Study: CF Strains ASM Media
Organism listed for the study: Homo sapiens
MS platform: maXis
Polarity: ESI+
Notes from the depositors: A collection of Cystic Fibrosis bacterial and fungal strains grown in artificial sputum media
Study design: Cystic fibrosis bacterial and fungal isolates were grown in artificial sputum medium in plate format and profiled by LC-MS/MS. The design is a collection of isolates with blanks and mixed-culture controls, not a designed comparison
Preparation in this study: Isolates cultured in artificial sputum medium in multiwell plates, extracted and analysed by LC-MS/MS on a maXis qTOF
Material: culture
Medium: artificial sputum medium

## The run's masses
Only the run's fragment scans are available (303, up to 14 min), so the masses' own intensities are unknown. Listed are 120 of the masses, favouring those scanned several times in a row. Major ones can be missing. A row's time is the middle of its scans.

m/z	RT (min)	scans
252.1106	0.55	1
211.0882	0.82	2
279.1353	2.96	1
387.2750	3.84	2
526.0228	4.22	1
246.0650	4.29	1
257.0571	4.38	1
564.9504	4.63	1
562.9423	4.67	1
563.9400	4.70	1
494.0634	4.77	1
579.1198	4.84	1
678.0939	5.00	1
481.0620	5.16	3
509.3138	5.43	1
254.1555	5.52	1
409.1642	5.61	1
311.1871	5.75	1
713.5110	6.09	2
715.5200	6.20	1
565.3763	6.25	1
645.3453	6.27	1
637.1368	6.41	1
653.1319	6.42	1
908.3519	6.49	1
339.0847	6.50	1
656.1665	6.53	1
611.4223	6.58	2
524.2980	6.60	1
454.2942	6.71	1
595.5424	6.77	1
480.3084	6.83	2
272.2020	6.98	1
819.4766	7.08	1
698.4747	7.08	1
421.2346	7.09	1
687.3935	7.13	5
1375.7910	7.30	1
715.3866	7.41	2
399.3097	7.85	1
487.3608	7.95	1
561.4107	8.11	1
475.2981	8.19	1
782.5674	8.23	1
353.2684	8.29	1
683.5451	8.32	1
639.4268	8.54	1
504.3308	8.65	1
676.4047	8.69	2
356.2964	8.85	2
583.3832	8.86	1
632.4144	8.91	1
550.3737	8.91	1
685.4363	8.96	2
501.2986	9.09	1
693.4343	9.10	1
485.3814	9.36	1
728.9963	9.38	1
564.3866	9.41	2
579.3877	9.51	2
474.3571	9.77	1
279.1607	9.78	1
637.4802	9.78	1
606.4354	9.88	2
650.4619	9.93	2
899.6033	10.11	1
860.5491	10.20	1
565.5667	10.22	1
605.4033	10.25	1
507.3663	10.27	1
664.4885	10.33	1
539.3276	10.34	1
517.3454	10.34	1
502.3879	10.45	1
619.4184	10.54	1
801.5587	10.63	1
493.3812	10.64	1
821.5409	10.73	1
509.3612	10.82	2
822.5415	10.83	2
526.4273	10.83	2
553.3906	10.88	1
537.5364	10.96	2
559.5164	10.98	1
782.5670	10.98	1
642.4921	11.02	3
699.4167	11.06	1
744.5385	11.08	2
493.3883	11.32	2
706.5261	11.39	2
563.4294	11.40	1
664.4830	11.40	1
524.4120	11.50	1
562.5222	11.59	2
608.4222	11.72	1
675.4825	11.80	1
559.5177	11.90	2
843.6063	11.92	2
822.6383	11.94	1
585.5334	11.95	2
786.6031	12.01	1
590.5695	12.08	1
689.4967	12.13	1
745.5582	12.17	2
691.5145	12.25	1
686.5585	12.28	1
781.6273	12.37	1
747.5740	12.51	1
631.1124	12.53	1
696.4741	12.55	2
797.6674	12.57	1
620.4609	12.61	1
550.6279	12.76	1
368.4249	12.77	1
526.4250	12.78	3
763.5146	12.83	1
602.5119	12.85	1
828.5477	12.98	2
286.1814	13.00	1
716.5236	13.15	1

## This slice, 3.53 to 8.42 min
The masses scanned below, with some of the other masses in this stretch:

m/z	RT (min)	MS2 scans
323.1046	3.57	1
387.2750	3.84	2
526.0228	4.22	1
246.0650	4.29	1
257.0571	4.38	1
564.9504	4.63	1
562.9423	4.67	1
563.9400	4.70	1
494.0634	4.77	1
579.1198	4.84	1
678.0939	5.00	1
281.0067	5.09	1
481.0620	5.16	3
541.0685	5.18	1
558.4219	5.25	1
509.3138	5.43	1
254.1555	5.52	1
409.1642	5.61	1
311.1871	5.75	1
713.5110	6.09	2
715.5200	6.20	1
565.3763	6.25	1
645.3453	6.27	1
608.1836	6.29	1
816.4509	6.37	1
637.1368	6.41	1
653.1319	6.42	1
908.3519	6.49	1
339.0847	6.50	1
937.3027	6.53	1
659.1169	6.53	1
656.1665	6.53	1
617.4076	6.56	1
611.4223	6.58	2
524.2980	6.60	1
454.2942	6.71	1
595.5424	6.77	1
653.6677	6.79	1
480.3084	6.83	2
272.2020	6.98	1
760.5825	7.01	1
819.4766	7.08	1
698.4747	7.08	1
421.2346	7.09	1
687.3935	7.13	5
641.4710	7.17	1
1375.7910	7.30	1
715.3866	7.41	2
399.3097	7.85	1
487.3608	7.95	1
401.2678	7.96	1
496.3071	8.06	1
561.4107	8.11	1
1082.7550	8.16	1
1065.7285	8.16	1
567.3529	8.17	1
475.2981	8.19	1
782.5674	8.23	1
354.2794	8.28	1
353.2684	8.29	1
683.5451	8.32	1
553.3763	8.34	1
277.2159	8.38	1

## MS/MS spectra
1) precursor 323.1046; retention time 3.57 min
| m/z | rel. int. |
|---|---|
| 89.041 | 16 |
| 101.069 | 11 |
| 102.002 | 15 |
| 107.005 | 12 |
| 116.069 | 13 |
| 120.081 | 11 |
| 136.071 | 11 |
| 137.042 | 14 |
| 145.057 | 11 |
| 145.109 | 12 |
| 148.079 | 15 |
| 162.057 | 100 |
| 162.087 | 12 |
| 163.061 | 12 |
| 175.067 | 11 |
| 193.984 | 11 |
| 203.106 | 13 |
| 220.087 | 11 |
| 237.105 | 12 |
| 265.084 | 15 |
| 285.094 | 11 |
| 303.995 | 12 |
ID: Possibly a dimer of the ion at 162.057. Mass differences fit C3H2O3 to 237.105. Small ions: 120.081 C8H10N+.

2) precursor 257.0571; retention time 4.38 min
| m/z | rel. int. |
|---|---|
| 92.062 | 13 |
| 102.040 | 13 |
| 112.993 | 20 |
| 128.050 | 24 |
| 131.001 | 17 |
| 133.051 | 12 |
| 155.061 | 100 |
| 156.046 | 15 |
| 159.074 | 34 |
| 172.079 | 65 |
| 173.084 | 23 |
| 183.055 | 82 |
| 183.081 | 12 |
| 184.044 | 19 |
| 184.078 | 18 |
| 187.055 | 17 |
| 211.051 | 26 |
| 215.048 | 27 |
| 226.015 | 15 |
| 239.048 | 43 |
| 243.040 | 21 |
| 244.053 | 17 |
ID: Best ion formula, uncertain: C13H9N2O4+. A better scan would help confirm this. Much of the strong signal is not assigned to this ion.

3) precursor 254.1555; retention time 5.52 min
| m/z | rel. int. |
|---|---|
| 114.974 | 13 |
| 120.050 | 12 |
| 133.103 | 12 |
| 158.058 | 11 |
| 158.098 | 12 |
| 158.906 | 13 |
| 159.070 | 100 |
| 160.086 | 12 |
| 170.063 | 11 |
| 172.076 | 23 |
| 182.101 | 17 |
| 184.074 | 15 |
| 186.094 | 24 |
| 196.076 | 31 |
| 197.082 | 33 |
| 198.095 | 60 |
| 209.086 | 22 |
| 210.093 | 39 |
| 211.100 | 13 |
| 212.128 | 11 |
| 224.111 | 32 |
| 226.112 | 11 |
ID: Best ion formula, uncertain: C17H20NO+. This spectrum alone may not be enough to confirm it. Much of the strong signal is not assigned to this ion.

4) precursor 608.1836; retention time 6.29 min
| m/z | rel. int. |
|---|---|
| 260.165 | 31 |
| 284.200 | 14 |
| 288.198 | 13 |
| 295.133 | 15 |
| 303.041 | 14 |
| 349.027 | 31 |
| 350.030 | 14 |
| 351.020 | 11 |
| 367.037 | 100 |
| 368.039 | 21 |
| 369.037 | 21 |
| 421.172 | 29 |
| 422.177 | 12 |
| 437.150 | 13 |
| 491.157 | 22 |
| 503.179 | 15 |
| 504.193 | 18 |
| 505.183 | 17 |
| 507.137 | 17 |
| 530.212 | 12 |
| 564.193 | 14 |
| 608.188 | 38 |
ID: Candidate ion formulas, none certain: C24H34NO17+, score 0.10. Mass differences fit CO2 to 564.193.

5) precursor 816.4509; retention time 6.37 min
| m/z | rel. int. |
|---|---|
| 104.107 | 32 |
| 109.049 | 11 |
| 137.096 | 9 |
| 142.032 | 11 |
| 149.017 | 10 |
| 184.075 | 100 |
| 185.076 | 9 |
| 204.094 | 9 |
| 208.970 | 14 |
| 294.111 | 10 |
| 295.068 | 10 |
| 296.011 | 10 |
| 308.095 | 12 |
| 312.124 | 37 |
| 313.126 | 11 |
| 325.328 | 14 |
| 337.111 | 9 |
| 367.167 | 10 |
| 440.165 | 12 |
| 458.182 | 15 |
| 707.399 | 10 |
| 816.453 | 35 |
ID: Small ions: 109.049 C3H9O4+, 104.107 C5H14NO+. Often a marker: 104.107 (choline); isomers are possible.

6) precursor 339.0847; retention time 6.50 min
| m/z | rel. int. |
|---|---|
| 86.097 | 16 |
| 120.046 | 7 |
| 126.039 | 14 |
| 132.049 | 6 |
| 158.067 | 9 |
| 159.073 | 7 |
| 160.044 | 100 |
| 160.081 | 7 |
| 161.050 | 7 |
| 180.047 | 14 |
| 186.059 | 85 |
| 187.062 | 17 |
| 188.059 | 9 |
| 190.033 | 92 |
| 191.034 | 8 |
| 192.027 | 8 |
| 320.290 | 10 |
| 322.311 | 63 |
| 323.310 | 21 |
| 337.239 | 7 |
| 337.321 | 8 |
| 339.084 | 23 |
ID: [M+H]+ of C15H18N2O3S2; probably Pyochelin Methyl Ester, COC(=O)C1CSC(C2CSC(c3ccccc3O)=N2)N1C or a near isomer. Likely class: Carboxylic acids and derivatives.
Chance of each structure for C15H18N2O3S2 [M+H]+:
  Pyochelin Methyl Ester, COC(=O)C1CSC(C2CSC(c3ccccc3O)=N2)N1C: 43%
  Thiazostatin B, CN1C(C2CSC(c3ccccc3O)=N2)SCC1(C)C(=O)O: 18%
  CCN1C(C(=O)O)CSC1C1CSC(c2ccccc2O)=N1: 4%
  other: 35%
Peak assignments:
  86.097: C5H12N+
  132.049: C5H10NOS+
  160.044: C6H10NO2S+
  180.047: C9H10NOS+
  186.059: C8H12NO2S+
  190.033: C10H8NOS+
  339.084: C15H19N2O3S2+ precursor

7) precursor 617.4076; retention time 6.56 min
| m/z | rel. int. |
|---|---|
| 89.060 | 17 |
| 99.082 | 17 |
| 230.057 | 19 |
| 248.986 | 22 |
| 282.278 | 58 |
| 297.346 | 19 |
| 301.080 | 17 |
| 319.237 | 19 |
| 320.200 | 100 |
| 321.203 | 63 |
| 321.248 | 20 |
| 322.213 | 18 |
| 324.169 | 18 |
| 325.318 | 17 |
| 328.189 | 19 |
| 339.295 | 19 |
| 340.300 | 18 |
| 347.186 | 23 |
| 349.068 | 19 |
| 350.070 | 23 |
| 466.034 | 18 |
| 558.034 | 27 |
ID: Best ion formula, uncertain: C40H54N2NaO2+. This ion alone may not settle the call.

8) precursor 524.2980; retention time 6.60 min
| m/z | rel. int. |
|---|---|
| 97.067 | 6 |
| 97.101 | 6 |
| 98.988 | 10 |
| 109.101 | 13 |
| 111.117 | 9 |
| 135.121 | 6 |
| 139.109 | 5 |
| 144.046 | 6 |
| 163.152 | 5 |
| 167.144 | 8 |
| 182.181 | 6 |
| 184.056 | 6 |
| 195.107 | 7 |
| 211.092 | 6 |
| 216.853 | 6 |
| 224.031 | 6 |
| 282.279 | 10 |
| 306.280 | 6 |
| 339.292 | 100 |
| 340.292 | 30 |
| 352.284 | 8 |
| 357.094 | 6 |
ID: Ion C24H47NO9P+, likely [M+H]+ of C24H46NO9P; structure open. Likely class: Glycerophospholipids.
Peak assignments:
  97.101: C7H13+
  109.101: C8H13+
  111.117: C8H15+
  144.046: C9H6NO+
  167.144: C11H19O+
  224.031: C6H11NO6P+
  282.279: C18H36NO+
  306.280: C20H36NO+
  339.292: C21H39O3+
  352.284: C21H38NO3+

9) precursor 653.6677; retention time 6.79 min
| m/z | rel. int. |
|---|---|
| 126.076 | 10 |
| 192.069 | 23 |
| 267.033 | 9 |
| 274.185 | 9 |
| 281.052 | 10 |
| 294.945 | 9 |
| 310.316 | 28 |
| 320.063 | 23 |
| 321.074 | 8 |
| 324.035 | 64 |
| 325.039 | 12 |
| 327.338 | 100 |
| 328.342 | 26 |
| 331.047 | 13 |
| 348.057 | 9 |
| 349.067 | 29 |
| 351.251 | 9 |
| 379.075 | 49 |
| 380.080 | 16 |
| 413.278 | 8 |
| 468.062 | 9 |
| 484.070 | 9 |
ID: Best ion formula, uncertain: C40H85N4O2+. A better scan would help confirm this.

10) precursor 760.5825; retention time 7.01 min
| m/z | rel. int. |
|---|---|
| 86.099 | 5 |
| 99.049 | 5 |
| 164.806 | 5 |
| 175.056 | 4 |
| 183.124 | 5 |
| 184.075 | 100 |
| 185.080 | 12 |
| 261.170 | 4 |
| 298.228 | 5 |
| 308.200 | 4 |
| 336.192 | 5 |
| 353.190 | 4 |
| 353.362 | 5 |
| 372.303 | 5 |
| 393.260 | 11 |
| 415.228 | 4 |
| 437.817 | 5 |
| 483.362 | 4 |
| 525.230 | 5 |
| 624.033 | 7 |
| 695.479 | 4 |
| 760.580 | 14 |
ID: Ion C42H83NO8P+, likely [M+H]+ of C42H82NO8P; structure open. Likely class: Glycerophospholipids.
Peak assignments:
  261.170: C13H25O5+
  336.192: C15H31NO5P+
  483.362: C28H52O4P+

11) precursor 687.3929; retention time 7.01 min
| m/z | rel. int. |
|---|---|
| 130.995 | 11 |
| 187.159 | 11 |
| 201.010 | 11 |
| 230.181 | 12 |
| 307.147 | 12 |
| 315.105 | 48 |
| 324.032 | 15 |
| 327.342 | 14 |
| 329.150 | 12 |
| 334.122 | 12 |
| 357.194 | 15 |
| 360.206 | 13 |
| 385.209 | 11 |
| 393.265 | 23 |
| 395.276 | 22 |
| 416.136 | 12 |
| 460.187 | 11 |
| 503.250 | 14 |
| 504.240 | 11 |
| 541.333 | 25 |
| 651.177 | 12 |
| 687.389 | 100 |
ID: Best ion formula, uncertain: C33H60NaO13+.
Peak assignments:
  130.995: C2H4NaO5+
  385.209: C16H33O10+
  393.265: C23H37O5+
  541.333: C27H50NaO9+
  687.389: C33H60NaO13+ precursor

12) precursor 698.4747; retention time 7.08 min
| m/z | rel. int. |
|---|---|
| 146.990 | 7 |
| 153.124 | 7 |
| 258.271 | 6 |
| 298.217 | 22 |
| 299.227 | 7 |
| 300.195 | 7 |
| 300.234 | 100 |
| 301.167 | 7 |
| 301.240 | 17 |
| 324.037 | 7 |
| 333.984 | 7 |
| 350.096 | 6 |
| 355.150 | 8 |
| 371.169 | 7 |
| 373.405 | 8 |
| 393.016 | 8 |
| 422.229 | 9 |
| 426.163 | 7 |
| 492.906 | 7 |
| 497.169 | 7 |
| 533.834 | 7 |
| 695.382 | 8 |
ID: Candidate ion formulas, none certain: C36H70NNaO8P+, score 0.09.

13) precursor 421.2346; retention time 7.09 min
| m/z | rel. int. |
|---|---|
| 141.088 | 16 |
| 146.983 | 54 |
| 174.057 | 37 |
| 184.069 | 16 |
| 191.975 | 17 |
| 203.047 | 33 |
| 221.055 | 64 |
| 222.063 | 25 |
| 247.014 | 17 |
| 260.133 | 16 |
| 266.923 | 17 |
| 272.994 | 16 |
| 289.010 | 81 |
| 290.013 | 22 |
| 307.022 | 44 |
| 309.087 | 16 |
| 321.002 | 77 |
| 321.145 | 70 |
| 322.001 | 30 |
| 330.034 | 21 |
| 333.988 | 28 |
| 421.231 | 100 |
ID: Best ion formula, uncertain: C18H39NaO7P+. Much of the strong signal is not assigned to this ion.

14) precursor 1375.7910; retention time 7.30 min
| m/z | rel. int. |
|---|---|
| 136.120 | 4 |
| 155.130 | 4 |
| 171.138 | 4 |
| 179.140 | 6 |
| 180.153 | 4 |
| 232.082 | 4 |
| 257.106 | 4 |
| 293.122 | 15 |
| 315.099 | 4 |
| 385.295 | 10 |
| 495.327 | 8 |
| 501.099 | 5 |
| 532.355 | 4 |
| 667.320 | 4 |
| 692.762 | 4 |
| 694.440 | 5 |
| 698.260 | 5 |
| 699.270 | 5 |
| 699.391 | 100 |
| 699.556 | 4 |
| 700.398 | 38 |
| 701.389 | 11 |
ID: Ion formula C68H120NaO26+; adduct and structure open. This ion alone may not settle the call. Much of the strong signal is not assigned to this ion.

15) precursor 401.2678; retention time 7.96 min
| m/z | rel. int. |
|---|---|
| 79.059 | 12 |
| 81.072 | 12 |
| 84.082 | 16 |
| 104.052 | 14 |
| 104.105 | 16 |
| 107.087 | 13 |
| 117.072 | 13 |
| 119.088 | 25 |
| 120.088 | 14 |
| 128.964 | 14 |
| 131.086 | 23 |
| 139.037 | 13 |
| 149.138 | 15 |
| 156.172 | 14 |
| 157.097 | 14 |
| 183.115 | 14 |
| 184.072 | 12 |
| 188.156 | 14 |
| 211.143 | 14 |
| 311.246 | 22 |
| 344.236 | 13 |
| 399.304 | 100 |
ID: Small ions: 131.086 C10H11+, 107.087 C8H11+, 84.082 C5H10N+. Often a marker: 84.082 (lysine or pipecolate immonium); isomers are possible.

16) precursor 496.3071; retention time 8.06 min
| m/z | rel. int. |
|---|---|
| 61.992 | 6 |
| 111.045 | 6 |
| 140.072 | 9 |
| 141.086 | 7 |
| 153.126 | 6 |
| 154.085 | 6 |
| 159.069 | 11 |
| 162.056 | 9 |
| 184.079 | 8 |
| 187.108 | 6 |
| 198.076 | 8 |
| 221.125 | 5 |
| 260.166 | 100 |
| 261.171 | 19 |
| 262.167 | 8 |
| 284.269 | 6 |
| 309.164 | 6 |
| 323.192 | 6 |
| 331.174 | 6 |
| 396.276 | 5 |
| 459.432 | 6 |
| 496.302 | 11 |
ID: Small ions: 140.072 C7H10NO2+, 111.045 C6H7O2+.

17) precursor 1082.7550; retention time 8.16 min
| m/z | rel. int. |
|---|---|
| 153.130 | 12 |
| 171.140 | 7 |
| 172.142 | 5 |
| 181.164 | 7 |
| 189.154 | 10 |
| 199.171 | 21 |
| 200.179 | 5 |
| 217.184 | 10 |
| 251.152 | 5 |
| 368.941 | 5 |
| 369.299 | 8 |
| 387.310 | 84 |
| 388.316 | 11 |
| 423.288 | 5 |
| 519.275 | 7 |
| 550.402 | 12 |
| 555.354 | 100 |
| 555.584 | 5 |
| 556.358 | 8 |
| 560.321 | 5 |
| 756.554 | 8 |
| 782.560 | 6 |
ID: Ion formula C56H108NO18+; adduct and structure open. This ion alone may not settle the call.

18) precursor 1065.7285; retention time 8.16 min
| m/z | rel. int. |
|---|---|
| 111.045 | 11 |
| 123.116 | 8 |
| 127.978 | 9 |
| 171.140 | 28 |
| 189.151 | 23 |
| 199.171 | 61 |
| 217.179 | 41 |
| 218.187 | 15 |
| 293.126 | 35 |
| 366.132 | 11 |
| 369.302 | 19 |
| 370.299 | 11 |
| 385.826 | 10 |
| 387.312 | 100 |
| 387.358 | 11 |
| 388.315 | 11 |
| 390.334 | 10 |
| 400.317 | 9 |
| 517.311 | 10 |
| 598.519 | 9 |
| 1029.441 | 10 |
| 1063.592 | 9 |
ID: Ion C56H105O18+, likely [2M+H]+ of C28H52O9; structure open. This ion alone may not settle the call.
Peak assignments:
  111.045: C6H7O2+
  123.116: C9H15+
  199.171: C12H23O2+
  217.179: C12H25O3+
  369.302: C22H41O4+
  387.312: C22H43O5+
  517.311: C37H41O2+

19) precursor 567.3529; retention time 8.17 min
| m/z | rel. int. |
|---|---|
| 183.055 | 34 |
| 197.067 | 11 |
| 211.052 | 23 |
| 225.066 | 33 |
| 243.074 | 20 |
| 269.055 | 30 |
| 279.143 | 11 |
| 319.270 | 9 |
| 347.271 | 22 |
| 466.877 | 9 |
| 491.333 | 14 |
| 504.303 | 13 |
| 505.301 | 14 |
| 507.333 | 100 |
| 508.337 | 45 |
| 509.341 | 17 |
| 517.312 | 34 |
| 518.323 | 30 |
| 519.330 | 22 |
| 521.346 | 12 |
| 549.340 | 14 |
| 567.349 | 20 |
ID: Mass differences fit H2O to 549.340, CH2O2 to 521.346, C2H4O2 to 507.333.

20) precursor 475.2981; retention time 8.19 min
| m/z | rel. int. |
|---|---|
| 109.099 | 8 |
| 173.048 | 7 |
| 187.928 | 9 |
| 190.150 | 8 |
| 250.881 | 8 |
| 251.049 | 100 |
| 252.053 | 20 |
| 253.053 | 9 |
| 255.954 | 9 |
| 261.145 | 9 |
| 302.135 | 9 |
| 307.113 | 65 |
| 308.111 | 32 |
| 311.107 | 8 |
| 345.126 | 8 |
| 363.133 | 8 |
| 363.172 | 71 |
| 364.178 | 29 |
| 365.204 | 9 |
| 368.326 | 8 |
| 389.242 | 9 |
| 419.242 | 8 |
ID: Best ion formula, uncertain: C28H44O4P+.

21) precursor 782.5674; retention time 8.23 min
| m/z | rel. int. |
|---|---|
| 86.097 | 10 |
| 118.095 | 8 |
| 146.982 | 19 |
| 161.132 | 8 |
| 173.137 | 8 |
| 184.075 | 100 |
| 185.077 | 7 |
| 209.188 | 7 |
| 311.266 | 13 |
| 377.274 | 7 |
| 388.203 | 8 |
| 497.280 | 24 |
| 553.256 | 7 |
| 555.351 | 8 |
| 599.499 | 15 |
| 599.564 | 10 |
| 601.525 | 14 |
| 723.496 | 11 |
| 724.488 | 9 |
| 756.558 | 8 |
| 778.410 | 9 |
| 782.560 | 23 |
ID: Probably PC 36:4, C44H80NO8P, as [M+H]+.
Peak assignments:
  86.097: C5H12N+
  161.132: C12H17+
  209.188: C14H25O+
  723.496: C41H72O8P+ loss of C3H9N
  724.488: C40H71NO8P+ loss of C4H10
  756.558: C42H79NO8P+ loss of C2H2

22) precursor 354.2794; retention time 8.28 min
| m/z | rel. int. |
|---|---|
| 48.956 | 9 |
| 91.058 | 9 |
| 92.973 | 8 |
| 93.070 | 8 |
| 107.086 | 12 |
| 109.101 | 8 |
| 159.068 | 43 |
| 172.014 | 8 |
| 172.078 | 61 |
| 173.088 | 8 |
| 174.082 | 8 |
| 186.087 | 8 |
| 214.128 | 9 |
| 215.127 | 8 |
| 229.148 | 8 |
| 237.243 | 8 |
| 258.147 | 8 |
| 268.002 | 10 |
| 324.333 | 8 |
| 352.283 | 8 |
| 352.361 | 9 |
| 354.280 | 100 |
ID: Ion C24H36NO+, likely [M+H]+ of C24H35NO; structure open.

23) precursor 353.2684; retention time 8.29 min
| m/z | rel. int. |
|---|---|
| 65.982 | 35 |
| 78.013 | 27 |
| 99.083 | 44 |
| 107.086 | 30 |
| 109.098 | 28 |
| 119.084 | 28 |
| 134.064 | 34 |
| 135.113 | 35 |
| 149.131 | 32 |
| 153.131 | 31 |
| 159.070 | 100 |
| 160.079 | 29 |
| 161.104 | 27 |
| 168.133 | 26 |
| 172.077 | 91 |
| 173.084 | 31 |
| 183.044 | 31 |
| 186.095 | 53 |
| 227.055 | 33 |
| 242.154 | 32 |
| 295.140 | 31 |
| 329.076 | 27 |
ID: Small ions: 107.086 C8H11+.

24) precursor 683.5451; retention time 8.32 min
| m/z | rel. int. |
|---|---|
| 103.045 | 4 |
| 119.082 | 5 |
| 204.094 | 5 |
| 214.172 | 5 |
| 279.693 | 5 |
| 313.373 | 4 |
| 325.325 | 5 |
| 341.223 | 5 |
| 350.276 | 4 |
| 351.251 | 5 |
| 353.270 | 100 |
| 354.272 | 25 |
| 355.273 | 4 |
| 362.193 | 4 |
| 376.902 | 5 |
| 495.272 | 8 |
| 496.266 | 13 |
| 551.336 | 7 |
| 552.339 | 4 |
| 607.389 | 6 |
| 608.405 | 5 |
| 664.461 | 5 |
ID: Ion formula C38H76NaO8+; adduct and structure open. A better scan would help confirm this.
Peak assignments:
  353.270: C21H37O4+

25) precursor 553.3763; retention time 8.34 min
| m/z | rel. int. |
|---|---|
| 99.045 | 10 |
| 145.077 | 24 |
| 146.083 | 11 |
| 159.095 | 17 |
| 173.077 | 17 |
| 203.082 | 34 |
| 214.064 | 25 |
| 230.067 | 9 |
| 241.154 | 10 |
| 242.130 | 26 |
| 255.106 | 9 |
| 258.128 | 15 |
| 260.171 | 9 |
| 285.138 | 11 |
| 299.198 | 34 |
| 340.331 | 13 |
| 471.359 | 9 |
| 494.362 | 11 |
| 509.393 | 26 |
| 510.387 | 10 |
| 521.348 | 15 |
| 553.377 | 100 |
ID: Mass differences fit CH4O to 521.348. Small ions: 99.045 C5H7O2+.

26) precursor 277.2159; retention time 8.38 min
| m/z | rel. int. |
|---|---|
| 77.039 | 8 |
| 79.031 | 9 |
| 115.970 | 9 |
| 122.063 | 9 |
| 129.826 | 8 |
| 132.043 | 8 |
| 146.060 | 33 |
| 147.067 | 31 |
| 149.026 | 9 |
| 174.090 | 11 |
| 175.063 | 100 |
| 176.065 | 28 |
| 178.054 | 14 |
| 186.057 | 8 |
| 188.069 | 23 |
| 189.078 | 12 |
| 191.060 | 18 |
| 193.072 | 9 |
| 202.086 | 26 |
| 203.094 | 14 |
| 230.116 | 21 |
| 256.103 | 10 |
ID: Best ion formula, uncertain: C18H29O2+. This spectrum alone may not be enough to confirm it. Much of the strong signal is not assigned to this ion.

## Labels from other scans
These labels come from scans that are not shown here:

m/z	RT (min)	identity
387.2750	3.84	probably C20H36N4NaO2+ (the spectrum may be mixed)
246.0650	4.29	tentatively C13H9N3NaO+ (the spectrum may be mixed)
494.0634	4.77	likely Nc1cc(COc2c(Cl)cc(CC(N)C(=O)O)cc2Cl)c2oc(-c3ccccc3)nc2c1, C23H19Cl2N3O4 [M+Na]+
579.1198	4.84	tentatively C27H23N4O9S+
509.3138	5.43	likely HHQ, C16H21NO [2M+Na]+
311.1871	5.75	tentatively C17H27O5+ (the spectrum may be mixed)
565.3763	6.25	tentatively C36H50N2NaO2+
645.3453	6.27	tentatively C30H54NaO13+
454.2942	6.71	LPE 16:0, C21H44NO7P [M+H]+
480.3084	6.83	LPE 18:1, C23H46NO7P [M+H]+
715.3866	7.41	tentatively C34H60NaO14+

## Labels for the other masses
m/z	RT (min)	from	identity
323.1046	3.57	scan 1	unlabelled
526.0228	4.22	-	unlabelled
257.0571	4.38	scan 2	tentatively C13H9N2O4+ (the spectrum may be mixed)
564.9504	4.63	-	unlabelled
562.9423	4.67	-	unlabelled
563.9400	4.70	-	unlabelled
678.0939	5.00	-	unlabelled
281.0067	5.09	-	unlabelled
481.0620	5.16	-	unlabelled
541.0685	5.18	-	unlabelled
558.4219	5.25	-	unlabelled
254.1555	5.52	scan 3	tentatively C17H20NO+ (the spectrum may be mixed)
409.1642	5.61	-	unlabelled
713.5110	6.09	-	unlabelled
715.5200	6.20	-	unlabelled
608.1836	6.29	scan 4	unlabelled
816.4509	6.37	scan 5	unlabelled
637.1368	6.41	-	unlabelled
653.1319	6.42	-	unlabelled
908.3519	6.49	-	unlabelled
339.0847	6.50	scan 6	likely Pyochelin Methyl Ester or an isomer, C15H18N2O3S2 [M+H]+
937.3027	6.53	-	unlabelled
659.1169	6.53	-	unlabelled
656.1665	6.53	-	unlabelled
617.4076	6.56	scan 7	tentatively C40H54N2NaO2+
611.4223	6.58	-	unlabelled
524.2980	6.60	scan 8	probably C24H46NO9P [M+H]+
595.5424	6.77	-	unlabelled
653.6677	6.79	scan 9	tentatively C40H85N4O2+
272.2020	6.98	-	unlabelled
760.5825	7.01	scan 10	probably C42H82NO8P [M+H]+
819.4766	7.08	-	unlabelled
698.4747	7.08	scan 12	unlabelled
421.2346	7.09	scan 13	tentatively C18H39NaO7P+ (the spectrum may be mixed)
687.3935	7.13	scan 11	tentatively C33H60NaO13+
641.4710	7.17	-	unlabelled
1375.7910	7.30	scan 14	probably C68H120NaO26+ (the spectrum may be mixed)
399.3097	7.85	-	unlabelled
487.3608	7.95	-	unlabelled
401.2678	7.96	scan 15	unlabelled
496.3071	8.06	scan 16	unlabelled
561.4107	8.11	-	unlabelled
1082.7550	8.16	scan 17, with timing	probably [2M+NH4]+ of the molecule that gives 1065.7285 (C28H52O9)
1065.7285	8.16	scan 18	probably C28H52O9 [2M+H]+
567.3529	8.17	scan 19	unlabelled
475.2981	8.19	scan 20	tentatively C28H44O4P+
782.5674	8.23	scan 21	likely PC 36:4, C44H80NO8P [M+H]+
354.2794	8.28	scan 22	probably C24H35NO [M+H]+
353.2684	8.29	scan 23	unlabelled
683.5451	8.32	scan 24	probably C38H76NaO8+
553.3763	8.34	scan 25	unlabelled
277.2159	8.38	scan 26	tentatively C18H29O2+ (the spectrum may be mixed)

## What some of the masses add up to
- At 8.16 min, 2 masses probably come from one molecule, C28H52O9: 1065.7285 [2M+H]+ and 1082.7550 [2M+NH4]+.